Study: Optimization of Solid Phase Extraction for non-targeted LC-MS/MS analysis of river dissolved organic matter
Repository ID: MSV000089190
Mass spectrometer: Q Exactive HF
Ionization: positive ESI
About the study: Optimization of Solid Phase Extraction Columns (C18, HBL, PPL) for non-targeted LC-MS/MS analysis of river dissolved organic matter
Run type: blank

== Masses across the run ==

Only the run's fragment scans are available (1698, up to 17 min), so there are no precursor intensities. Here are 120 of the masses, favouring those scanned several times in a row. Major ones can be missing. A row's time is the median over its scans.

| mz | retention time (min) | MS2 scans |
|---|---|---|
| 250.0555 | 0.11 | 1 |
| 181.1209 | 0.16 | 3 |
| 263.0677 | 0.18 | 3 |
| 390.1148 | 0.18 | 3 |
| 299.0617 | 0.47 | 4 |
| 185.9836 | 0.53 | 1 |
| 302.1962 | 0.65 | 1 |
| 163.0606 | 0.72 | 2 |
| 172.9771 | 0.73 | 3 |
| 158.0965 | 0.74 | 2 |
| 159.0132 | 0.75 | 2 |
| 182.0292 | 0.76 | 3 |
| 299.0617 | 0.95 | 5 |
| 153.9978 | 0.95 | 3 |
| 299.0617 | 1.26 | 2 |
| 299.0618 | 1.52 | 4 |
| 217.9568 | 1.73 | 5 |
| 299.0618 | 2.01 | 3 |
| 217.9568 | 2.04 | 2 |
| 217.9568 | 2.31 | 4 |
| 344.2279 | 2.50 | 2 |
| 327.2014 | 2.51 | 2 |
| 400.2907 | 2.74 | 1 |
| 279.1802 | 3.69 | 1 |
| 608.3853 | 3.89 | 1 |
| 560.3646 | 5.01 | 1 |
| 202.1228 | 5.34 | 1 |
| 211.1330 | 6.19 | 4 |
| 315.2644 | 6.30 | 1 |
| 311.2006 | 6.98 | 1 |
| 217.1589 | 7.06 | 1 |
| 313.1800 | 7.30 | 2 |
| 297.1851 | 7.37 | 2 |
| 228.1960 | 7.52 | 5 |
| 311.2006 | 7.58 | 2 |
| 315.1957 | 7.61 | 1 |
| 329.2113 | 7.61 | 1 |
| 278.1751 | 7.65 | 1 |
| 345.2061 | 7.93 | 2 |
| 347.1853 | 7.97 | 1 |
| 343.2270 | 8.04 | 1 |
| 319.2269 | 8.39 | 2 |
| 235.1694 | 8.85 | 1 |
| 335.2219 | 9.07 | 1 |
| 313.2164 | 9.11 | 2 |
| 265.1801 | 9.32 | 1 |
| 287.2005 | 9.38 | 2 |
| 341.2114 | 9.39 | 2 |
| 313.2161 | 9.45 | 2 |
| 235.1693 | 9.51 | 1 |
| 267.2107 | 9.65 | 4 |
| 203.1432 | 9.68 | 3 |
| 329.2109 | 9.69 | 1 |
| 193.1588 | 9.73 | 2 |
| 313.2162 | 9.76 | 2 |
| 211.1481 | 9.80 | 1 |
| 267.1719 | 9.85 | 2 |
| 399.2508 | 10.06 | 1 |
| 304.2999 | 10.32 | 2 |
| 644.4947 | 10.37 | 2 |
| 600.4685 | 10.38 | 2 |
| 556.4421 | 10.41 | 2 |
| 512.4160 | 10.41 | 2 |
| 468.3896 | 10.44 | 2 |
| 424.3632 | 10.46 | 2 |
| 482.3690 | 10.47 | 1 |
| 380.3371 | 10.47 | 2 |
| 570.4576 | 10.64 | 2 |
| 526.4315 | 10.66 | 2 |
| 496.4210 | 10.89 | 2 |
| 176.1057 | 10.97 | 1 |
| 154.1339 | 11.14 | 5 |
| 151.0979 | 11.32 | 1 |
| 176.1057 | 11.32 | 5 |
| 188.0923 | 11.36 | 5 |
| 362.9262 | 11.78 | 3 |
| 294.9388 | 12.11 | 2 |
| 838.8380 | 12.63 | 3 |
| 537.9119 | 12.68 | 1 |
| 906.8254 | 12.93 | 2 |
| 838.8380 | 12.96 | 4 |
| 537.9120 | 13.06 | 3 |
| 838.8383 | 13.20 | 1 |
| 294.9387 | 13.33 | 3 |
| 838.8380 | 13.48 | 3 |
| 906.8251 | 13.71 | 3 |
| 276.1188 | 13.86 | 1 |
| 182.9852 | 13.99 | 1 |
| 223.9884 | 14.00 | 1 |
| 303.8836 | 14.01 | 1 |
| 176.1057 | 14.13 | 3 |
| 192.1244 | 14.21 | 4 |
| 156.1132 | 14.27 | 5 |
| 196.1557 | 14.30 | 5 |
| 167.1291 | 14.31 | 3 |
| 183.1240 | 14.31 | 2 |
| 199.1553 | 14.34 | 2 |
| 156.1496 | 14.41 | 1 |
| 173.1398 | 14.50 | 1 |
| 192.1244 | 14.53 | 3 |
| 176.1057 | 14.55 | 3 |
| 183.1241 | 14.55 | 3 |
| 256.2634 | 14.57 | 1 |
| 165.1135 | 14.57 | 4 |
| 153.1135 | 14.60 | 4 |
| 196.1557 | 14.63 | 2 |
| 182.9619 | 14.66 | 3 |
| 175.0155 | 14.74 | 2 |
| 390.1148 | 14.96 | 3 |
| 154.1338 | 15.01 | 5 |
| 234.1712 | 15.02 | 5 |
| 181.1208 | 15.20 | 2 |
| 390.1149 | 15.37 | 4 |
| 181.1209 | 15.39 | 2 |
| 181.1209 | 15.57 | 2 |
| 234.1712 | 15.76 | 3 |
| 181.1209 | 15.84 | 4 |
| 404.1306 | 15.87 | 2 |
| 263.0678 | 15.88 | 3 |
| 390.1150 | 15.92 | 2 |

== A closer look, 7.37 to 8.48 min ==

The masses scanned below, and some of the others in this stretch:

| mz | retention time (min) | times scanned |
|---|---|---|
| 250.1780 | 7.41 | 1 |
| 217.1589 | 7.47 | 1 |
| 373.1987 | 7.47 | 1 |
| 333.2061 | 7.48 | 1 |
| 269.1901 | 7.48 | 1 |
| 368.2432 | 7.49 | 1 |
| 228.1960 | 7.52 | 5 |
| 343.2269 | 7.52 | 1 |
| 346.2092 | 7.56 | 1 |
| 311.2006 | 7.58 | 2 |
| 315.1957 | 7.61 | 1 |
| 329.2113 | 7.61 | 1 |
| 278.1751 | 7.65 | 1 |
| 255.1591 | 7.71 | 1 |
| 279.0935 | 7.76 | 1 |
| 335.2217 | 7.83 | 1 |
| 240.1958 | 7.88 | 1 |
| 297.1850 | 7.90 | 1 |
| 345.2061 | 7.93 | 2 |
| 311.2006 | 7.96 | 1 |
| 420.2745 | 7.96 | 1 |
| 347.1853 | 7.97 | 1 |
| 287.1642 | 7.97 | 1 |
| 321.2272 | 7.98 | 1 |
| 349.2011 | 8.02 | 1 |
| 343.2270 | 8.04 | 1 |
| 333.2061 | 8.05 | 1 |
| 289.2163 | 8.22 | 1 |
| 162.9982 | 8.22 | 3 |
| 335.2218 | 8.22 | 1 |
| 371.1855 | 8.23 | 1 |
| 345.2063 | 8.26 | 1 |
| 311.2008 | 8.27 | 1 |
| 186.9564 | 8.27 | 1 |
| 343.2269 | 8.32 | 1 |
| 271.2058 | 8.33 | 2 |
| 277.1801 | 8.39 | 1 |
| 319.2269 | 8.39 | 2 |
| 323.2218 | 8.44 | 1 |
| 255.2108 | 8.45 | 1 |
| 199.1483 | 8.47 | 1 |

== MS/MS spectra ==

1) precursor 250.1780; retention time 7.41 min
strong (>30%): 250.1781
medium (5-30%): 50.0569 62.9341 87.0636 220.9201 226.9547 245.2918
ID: Ion formula C13H25NNaO2+; adduct and structure open. This ion alone may not settle the call.

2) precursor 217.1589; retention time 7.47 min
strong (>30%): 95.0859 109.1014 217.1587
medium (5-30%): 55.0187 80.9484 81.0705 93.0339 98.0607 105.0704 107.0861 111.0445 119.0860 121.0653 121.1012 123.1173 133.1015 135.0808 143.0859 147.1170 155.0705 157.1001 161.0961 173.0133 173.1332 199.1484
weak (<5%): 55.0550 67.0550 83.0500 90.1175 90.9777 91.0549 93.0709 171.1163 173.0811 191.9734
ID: Ion formula C15H21O+; adduct and structure open.
Peak formulas, by exact mass:
217.1587: C15H21O+ (precursor)
199.1484: C15H19+
173.1332: C13H17+
171.1163: C13H15+
161.0961: C11H13O+
147.1170: C11H15+
143.0859: C11H11+
135.0808: C9H11O+
133.1015: C10H13+
123.1173: C9H15+
121.1012: C9H13+
121.0653: C8H9O+
119.0860: C9H11+
109.1014: C8H13+
107.0861: C8H11+
105.0704: C8H9+
95.0859: C7H11+
93.0709: C7H9+
93.0339: C6H5O+
91.0549: C7H7+
83.0500: C5H7O+
81.0705: C6H9+
67.0550: C5H7+
55.0550: C4H7+
55.0187: C3H3O+

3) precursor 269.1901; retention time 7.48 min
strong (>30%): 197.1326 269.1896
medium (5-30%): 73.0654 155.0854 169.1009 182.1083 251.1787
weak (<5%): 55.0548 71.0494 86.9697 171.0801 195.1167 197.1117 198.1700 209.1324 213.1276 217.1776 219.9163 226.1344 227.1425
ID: Ion formula C19H25O+; adduct and structure open.
Peak formulas, by exact mass:
269.1896: C19H25O+ (precursor)
209.1324: C16H17+
197.1326: C15H17+
169.1009: C13H13+
155.0854: C12H11+
73.0654: C4H9O+

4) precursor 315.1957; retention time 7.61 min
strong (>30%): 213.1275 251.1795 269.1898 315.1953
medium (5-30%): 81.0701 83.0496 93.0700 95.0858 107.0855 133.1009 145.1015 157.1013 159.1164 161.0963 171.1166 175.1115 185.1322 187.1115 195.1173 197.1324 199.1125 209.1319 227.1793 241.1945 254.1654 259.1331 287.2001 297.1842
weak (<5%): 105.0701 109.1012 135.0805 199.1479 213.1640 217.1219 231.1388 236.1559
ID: Ion formula C20H27O3+; adduct and structure open.
Peak formulas, by exact mass:
315.1953: C20H27O3+ (precursor)
269.1898: C19H25O+
259.1331: C16H19O3+
251.1795: C19H23+
231.1388: C15H19O2+
227.1793: C17H23+
217.1219: C14H17O2+
213.1640: C16H21+
213.1275: C15H17O+
199.1479: C15H19+
199.1125: C14H15O+
197.1324: C15H17+
195.1173: C15H15+
187.1115: C13H15O+
185.1322: C14H17+
175.1115: C12H15O+
171.1166: C13H15+
161.0963: C11H13O+
159.1164: C12H15+
157.1013: C12H13+
145.1015: C11H13+
135.0805: C9H11O+
133.1009: C10H13+
109.1012: C8H13+
107.0855: C8H11+
105.0701: C8H9+
95.0858: C7H11+
93.0700: C7H9+
83.0496: C5H7O+
81.0701: C6H9+

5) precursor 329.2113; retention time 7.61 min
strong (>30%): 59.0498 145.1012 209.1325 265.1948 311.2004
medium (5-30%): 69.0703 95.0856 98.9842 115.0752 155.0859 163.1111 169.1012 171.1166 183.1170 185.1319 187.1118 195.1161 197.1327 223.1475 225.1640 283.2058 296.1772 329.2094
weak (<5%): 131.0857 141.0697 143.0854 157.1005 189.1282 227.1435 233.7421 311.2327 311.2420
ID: Ion formula C21H29O3+; adduct and structure open. Class: Prenol lipids.
Peak formulas, by exact mass:
329.2094: C21H29O3+ (precursor)
311.2004: C21H27O2+
283.2058: C20H27O+
265.1948: C20H25+
227.1435: C16H19O+
225.1640: C17H21+
209.1325: C16H17+
197.1327: C15H17+
187.1118: C13H15O+
183.1170: C14H15+
171.1166: C13H15+
169.1012: C13H13+
155.0859: C12H11+
145.1012: C11H13+
115.0752: C6H11O2+
95.0856: C7H11+
69.0703: C5H9+
59.0498: C3H7O+

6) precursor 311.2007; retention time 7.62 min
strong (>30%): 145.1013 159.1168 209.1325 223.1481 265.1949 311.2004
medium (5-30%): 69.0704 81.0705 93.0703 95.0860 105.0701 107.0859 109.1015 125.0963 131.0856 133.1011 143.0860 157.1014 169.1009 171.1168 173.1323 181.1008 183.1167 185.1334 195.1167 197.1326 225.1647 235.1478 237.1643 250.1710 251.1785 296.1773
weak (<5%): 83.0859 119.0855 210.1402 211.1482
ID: Ion formula C21H27O2+; adduct and structure open.
Peak formulas, by exact mass:
311.2004: C21H27O2+ (precursor)
296.1773: C20H24O2+•
265.1949: C20H25+
237.1643: C18H21+
235.1478: C18H19+
225.1647: C17H21+
223.1481: C17H19+
211.1482: C16H19+
209.1325: C16H17+
197.1326: C15H17+
195.1167: C15H15+
185.1334: C14H17+
183.1167: C14H15+
181.1008: C14H13+
173.1323: C13H17+
171.1168: C13H15+
169.1009: C13H13+
159.1168: C12H15+
157.1014: C12H13+
145.1013: C11H13+
143.0860: C11H11+
133.1011: C10H13+
131.0856: C10H11+
125.0963: C8H13O+
119.0855: C9H11+
109.1015: C8H13+
107.0859: C8H11+
105.0701: C8H9+
95.0860: C7H11+
93.0703: C7H9+
83.0859: C6H11+
81.0705: C6H9+
69.0704: C5H9+

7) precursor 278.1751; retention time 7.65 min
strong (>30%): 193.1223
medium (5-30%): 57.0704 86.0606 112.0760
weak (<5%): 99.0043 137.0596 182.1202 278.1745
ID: Likely formula C16H23NO3 ([M+H]+, ion C16H24NO3+).
Peak formulas, by exact mass:
278.1745: C16H24NO3+ (precursor)
193.1223: C12H17O2+
112.0760: C6H10NO+
86.0606: C4H8NO+
57.0704: C4H9+

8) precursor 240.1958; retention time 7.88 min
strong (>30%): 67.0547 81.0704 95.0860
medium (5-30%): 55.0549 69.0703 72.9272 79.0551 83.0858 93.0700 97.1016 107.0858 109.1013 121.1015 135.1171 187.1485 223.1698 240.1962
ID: Ion formula C14H26NO2+; adduct and structure open.
Peak formulas, by exact mass:
240.1962: C14H26NO2+ (precursor)
223.1698: C14H23O2+
187.1485: C14H19+
135.1171: C10H15+
121.1015: C9H13+
109.1013: C8H13+
107.0858: C8H11+
97.1016: C7H13+
95.0860: C7H11+
93.0700: C7H9+
83.0858: C6H11+
81.0704: C6H9+
79.0551: C6H7+
69.0703: C5H9+
67.0547: C5H7+
55.0549: C4H7+

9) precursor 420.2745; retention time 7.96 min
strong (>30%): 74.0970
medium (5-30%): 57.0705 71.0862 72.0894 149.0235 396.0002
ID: Ranked ion formulas (unconfirmed): C24H38NO5+ 0.87. If C24H38NO5+: peaks explained: 149.0235 C8H5O3+, 74.0970 C4H12N+, 71.0862 C5H11+, 57.0705 C4H9+. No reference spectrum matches.

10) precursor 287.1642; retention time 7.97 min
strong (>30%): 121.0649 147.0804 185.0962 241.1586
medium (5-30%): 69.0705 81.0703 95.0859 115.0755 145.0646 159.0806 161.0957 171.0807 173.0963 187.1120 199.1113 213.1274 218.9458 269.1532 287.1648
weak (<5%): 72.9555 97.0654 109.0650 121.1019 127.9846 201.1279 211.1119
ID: Ion formula C18H23O3+; adduct and structure open.
Peak formulas, by exact mass:
287.1648: C18H23O3+ (precursor)
241.1586: C17H21O+
213.1274: C15H17O+
211.1119: C15H15O+
201.1279: C14H17O+
199.1113: C14H15O+
187.1120: C13H15O+
185.0962: C13H13O+
173.0963: C12H13O+
171.0807: C12H11O+
161.0957: C11H13O+
159.0806: C11H11O+
147.0804: C10H11O+
145.0646: C10H9O+
121.1019: C9H13+
121.0649: C8H9O+
115.0755: C6H11O2+
109.0650: C7H9O+
95.0859: C7H11+
81.0703: C6H9+
69.0705: C5H9+

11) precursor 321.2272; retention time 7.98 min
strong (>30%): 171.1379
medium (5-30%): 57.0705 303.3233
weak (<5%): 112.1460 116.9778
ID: Likely formula C16H32O6 ([M+H]+, ion C16H33O6+).
Peak formulas, by exact mass:
171.1379: C10H19O2+
57.0705: C4H9+
Candidates for C16H32O6 [M+H]+, with the chance of each:
0.43 CCCCC(CC)C(=O)OCCOCCOCCOCCO
0.37 2-[2-[2-(2-hydroxyethoxy)ethoxy]ethoxy]ethyl octanoate, CCCCCCCC(=O)OCCOCCOCCOCCO
0.20 not listed

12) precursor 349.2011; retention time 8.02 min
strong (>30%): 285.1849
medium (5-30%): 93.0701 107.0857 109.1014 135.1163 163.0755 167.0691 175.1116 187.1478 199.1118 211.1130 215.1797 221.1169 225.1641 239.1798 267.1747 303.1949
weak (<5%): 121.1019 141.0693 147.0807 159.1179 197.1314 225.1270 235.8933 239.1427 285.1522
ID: Likely formula C20H28O5 ([M+H]+, ion C20H29O5+).
Peak formulas, by exact mass:
285.1849: C19H25O2+
267.1747: C19H23O+
239.1798: C18H23+
239.1427: C17H19O+
225.1641: C17H21+
221.1169: C13H17O3+
215.1797: C16H23+
199.1118: C14H15O+
187.1478: C14H19+
175.1116: C12H15O+
163.0755: C10H11O2+
147.0807: C10H11O+
141.0693: C11H9+
135.1163: C10H15+
109.1014: C8H13+
107.0857: C8H11+
93.0701: C7H9+

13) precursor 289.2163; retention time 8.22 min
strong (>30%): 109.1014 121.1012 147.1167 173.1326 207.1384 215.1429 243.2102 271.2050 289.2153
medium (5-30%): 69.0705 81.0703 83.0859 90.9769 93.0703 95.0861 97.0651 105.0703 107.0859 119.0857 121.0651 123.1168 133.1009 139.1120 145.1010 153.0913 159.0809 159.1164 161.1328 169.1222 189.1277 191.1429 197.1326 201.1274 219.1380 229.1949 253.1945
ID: Ion formula C19H29O2+; adduct and structure open.
Peak formulas, by exact mass:
289.2153: C19H29O2+ (precursor)
229.1949: C17H25+
219.1380: C14H19O2+
215.1429: C15H19O+
207.1384: C13H19O2+
201.1274: C14H17O+
191.1429: C13H19O+
189.1277: C13H17O+
173.1326: C13H17+
169.1222: C10H17O2+
161.1328: C12H17+
159.1164: C12H15+
159.0809: C11H11O+
153.0913: C9H13O2+
147.1167: C11H15+
145.1010: C11H13+
139.1120: C9H15O+
133.1009: C10H13+
123.1168: C9H15+
121.1012: C9H13+
121.0651: C8H9O+
119.0857: C9H11+
109.1014: C8H13+
107.0859: C8H11+
105.0703: C8H9+
97.0651: C6H9O+
95.0861: C7H11+
93.0703: C7H9+
83.0859: C6H11+
81.0703: C6H9+
69.0705: C5H9+

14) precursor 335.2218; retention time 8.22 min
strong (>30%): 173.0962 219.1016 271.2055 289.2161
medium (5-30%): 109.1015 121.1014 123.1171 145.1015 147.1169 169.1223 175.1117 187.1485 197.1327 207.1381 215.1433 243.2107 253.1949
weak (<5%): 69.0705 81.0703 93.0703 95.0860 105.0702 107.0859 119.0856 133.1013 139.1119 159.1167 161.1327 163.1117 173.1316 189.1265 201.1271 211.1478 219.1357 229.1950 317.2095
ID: Likely formula C20H30O4 ([M+H]+, ion C20H31O4+).
Peak formulas, by exact mass:
289.2161: C19H29O2+
271.2055: C19H27O+
253.1949: C19H25+
243.2107: C18H27+
229.1950: C17H25+
219.1016: C13H15O3+
215.1433: C15H19O+
207.1381: C13H19O2+
187.1485: C14H19+
175.1117: C12H15O+
173.0962: C12H13O+
169.1223: C10H17O2+
147.1169: C11H15+
145.1015: C11H13+
123.1171: C9H15+
121.1014: C9H13+
109.1015: C8H13+
95.0860: C7H11+
81.0703: C6H9+

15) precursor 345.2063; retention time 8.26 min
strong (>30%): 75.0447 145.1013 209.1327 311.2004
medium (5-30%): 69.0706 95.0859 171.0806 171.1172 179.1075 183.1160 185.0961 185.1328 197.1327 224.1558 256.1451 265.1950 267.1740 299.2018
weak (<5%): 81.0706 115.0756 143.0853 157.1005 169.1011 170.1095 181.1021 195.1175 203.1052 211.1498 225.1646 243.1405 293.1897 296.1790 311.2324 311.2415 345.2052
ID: Ion formula C21H29O4+; adduct and structure open.
Peak formulas, by exact mass:
345.2052: C21H29O4+ (precursor)
299.2018: C20H27O2+
265.1950: C20H25+
209.1327: C16H17+
197.1327: C15H17+
185.1328: C14H17+
185.0961: C13H13O+
181.1021: C14H13+
179.1075: C11H15O2+
171.1172: C13H15+
171.0806: C12H11O+
169.1011: C13H13+
145.1013: C11H13+
143.0853: C11H11+
95.0859: C7H11+
75.0447: C3H7O2+
69.0706: C5H9+

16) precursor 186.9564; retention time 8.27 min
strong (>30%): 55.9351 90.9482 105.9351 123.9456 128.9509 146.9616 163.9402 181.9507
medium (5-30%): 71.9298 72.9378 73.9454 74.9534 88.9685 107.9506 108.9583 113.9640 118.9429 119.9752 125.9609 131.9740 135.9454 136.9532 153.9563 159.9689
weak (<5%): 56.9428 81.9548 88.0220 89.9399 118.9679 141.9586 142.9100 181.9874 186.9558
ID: Likely inorganic or metal-containing ion.

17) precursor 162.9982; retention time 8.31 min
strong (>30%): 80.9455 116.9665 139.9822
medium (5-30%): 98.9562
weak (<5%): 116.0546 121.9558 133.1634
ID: Likely inorganic or metal-containing ion.

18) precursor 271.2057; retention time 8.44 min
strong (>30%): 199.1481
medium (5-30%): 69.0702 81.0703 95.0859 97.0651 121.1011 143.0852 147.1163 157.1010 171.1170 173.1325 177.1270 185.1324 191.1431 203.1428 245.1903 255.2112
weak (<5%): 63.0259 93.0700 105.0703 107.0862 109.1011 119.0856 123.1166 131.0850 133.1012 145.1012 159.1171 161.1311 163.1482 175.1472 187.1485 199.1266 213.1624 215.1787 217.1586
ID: Ion formula C19H27O+; adduct and structure open.
Peak formulas, by exact mass:
245.1903: C17H25O+
217.1586: C15H21O+
203.1428: C14H19O+
199.1481: C15H19+
191.1431: C13H19O+
185.1324: C14H17+
177.1270: C12H17O+
173.1325: C13H17+
171.1170: C13H15+
159.1171: C12H15+
157.1010: C12H13+
147.1163: C11H15+
143.0852: C11H11+
121.1011: C9H13+
109.1011: C8H13+
107.0862: C8H11+
105.0703: C8H9+
97.0651: C6H9O+
95.0859: C7H11+
93.0700: C7H9+
81.0703: C6H9+
69.0702: C5H9+
Candidates, with the chance of each:
0.38 Dehydroepiandrosterone, CC12CCC3C(CC=C4CC(O)CCC43C)C1CCC2=O as [M+H-H2O]+
0.14 CC12CCC3C(CCC4CC(OO)CCC43C)C1CCC2=O as [M+H-2H2O]+
0.48 not listed

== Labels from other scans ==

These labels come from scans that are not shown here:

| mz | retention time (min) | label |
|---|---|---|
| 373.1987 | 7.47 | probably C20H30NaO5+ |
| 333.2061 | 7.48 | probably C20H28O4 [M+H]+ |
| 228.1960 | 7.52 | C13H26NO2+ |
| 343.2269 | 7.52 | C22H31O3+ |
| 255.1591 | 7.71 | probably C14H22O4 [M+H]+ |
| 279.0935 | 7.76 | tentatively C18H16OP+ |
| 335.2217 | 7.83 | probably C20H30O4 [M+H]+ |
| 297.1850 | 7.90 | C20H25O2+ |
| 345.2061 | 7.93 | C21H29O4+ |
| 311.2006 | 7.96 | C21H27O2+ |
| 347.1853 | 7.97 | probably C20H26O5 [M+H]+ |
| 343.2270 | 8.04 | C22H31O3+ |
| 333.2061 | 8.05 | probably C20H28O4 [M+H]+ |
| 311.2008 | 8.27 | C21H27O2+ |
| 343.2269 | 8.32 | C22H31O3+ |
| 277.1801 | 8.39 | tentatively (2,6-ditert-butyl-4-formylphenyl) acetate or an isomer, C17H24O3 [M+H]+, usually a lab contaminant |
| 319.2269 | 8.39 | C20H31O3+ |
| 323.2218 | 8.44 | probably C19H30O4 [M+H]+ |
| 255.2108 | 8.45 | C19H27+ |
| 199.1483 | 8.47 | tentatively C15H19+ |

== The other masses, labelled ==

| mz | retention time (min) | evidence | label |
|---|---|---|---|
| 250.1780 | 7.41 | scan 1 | probably C13H25NNaO2+ |
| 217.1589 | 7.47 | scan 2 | C15H21O+ |
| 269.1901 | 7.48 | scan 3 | C19H25O+ |
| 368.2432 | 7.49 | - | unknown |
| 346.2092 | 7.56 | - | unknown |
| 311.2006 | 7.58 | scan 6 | C21H27O2+ |
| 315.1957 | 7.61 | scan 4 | C20H27O3+ |
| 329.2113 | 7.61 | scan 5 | C21H29O3+ |
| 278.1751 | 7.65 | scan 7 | probably C16H23NO3 [M+H]+ |
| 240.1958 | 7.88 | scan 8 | C14H26NO2+ |
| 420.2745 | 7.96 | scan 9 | unknown |
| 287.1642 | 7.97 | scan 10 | C18H23O3+ |
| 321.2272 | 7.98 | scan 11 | probably C16H32O6 [M+H]+ |
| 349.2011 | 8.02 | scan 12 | probably C20H28O5 [M+H]+ |
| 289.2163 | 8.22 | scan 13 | C19H29O2+ |
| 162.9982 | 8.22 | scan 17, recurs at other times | probably an inorganic or metal-containing ion (perhaps background, or a peak's tail) |
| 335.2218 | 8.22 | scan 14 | probably C20H30O4 [M+H]+ |
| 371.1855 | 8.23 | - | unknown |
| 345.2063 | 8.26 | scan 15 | C21H29O4+ |
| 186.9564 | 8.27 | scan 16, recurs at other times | probably an inorganic or metal-containing ion (perhaps background, or a peak's tail) |
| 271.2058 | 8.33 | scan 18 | C19H27O+ |